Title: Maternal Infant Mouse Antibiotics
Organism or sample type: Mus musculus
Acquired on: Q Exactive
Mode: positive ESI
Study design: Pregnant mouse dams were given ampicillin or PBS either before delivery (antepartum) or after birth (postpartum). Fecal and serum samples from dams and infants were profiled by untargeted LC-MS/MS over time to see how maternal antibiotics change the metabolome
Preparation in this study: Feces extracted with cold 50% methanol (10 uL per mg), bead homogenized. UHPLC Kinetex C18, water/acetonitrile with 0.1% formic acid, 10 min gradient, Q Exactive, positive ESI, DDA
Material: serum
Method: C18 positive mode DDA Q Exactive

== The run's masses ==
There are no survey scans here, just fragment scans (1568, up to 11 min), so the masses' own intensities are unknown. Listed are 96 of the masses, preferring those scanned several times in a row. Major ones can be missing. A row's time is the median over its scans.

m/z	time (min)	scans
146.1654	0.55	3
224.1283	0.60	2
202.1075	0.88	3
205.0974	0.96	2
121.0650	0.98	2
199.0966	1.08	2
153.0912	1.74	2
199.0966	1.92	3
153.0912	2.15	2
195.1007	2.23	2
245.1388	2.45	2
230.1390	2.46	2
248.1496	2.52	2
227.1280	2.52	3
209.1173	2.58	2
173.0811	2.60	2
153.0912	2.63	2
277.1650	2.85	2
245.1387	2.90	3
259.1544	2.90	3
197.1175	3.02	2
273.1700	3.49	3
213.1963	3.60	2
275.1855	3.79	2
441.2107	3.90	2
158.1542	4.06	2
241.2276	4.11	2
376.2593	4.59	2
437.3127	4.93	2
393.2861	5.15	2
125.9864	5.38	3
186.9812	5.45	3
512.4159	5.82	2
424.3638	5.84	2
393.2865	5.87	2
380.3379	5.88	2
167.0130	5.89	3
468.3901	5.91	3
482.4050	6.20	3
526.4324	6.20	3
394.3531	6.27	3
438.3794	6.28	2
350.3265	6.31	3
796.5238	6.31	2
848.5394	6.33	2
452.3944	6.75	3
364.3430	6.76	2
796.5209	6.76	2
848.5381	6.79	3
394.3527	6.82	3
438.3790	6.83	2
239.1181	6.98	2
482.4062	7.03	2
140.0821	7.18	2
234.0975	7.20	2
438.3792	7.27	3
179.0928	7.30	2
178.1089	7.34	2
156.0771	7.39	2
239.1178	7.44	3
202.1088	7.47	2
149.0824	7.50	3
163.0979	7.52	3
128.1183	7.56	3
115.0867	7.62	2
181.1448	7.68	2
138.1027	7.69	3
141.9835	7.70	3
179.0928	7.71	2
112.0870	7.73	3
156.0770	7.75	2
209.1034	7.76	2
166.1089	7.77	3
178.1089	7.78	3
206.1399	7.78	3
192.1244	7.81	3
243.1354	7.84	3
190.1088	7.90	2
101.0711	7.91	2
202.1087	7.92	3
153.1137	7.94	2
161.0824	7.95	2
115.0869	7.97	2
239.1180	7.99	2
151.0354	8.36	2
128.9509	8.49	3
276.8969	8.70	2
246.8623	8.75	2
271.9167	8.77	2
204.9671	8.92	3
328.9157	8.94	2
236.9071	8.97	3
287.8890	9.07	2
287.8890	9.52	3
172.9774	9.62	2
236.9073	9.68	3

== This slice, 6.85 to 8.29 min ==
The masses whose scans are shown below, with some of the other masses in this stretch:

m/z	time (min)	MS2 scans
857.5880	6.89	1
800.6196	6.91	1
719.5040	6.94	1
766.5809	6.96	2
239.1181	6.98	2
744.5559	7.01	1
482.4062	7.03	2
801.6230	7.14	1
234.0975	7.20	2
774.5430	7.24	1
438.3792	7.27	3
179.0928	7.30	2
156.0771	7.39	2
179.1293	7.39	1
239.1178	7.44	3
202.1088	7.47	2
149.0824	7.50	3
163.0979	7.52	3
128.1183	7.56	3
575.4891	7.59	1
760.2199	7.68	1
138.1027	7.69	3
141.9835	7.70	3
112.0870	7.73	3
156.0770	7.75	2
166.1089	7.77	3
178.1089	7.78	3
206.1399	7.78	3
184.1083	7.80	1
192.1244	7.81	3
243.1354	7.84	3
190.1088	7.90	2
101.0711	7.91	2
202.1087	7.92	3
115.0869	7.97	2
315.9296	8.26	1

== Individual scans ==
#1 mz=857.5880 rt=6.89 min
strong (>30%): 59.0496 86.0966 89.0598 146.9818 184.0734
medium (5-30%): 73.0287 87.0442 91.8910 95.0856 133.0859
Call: Tentative composition C48H84NNaO8P+. The selected precursor is its M+1 isotope peak. (p = 0.74)

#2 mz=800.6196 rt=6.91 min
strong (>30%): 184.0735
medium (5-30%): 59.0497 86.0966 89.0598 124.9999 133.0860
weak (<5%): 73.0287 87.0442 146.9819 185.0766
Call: Ion C45H87NO8P+, likely [M+H]+ of C45H86NO8P; structure open. (p = 0.94). Class: Glycerophospholipids.
Annotated peaks:
- 184.0735 C5H15NO4P+
- 124.9999 C2H6O4P+
- 86.0966 C5H12N+
- 59.0497 C3H7O+

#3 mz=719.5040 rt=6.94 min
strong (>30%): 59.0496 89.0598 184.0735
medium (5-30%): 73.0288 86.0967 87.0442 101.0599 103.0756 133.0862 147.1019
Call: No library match. No confident formula. Small ions: 147.1019 C7H15O3+, 133.0862 C6H13O3+, 103.0756 C5H11O2+, 101.0599 C5H9O2+, 89.0598 C4H9O2+, 87.0442 C4H7O2+, 86.0967 C5H12N+, 73.0288 C3H5O2+, 59.0496 C3H7O+.

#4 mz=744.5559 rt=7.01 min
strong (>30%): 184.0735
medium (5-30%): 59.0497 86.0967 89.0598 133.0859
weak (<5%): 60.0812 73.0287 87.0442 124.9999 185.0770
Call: The ion is C41H79NO8P+. (p = 0.97). Class: Glycerophospholipids.
Annotated peaks:
- 184.0735 C5H15NO4P+
- 124.9999 C2H6O4P+
- 86.0967 C5H12N+
- 59.0497 C3H7O+

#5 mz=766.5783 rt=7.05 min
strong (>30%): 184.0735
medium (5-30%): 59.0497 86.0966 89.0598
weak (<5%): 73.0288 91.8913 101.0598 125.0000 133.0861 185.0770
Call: Level 3: PC O-36:5 | C44H80NO7P | [M+H]+.
Annotated peaks:
- 184.0735 C5H15NO4P+
- 125.0000 C2H6O4P+
- 86.0966 C5H12N+
- 59.0497 C3H7O+

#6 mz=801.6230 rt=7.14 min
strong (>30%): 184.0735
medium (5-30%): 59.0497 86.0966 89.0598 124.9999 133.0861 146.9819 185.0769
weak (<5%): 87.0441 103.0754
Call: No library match. No confident formula. Small ions: 133.0861 C6H13O3+, 89.0598 C4H9O2+, 86.0966 C5H12N+, 59.0497 C3H7O+.

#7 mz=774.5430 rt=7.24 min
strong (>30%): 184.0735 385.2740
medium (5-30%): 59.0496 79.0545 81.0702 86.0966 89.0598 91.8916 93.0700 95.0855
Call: The ion is C45H77NO7P+. (p = 0.98). Class: Glycerophospholipids.
Annotated peaks:
- 385.2740 C25H37O3+
- 184.0735 C5H15NO4P+
- 95.0855 C7H11+
- 93.0700 C7H9+
- 86.0966 C5H12N+
- 81.0702 C6H9+
- 79.0545 C6H7+
- 59.0496 C3H7O+

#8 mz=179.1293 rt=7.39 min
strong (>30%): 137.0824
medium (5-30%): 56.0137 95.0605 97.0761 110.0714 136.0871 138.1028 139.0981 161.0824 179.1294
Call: The ion is C9H15N4+. (p = 1.00).
Annotated peaks:
- 179.1294 C9H15N4+ precursor
- 139.0981 C6H11N4+ loss of C3H4
- 138.1028 C7H12N3+ loss of C2H3N
- 137.0824 C6H9N4+ loss of C3H6
- 136.0871 C7H10N3+ loss of C2H5N
- 110.0714 C5H8N3+ loss of C4H7N
- 97.0761 C5H9N2+ loss of C4H6N2
- 95.0605 C5H7N2+ loss of C4H8N2

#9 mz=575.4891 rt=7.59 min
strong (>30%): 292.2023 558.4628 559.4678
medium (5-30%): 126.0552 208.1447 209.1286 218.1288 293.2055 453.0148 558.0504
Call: Ion C34H63N4O3+, likely [M+NH4]+ of C34H59N3O3; structure open. (p = 0.89).
Chance of each structure for C34H59N3O3 [M+NH4]+:
- 0.17 CCCCCCCCCCCCCCCCCC(=O)Nc1cc(NC(=O)C(C)(C)C)cc(NC(=O)C(C)(C)C)c1 (in silico)
- 0.83 not listed
Annotated peaks:
- 558.4628 C34H60N3O3+ loss of NH3
- 292.2023 C16H26N3O2+
- 218.1288 C12H16N3O+
- 209.1286 C11H17N2O2+
- 208.1447 C11H18N3O+
- 126.0552 C6H8NO2+

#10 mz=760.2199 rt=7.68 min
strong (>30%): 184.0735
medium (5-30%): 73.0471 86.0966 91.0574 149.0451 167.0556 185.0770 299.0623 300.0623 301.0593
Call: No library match. No confident formula. Small ions: 149.0451 C5H9O5+, 86.0966 C5H12N+.

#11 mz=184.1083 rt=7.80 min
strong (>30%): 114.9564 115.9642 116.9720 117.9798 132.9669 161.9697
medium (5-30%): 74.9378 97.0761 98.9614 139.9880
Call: Tentative composition C8H14N3O2+. The call may need more than this one scan. Some main peaks are unassigned, so the spectrum may be mixed.

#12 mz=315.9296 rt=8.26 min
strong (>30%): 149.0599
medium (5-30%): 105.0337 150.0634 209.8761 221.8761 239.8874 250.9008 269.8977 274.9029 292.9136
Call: Likely inorganic or metal-containing ion. (p = 0.80)

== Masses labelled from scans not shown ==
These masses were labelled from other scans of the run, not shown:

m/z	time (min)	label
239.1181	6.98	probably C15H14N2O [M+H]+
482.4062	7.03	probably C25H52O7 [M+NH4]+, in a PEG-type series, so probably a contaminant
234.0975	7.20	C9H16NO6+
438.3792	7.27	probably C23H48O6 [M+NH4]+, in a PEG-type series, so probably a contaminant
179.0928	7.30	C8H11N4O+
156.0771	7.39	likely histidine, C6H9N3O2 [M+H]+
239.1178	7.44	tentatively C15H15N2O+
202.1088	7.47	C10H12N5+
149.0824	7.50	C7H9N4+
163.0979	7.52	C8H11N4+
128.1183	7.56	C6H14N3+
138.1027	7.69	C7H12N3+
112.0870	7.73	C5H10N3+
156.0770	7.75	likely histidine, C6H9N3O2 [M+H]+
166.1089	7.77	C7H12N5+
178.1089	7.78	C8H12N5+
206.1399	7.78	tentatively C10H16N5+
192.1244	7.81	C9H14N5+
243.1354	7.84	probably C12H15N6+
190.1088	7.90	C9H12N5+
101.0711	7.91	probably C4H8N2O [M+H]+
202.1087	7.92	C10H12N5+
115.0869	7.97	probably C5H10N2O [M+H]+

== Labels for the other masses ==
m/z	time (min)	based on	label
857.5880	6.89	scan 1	perhaps an isotope peak of C48H84NNaO8P+
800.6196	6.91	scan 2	probably C45H86NO8P [M+H]+
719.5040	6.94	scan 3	unknown
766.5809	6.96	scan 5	PC O-36:5, C44H80NO7P [M+H]+
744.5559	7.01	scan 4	C41H79NO8P+
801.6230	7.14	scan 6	unknown
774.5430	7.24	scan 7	C45H77NO7P+
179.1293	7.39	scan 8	C9H15N4+
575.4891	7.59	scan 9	probably C34H59N3O3 [M+NH4]+
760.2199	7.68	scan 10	unknown
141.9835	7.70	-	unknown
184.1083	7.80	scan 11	tentatively C8H14N3O2+ (the spectrum may be mixed)
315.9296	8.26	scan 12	probably an inorganic or metal-containing ion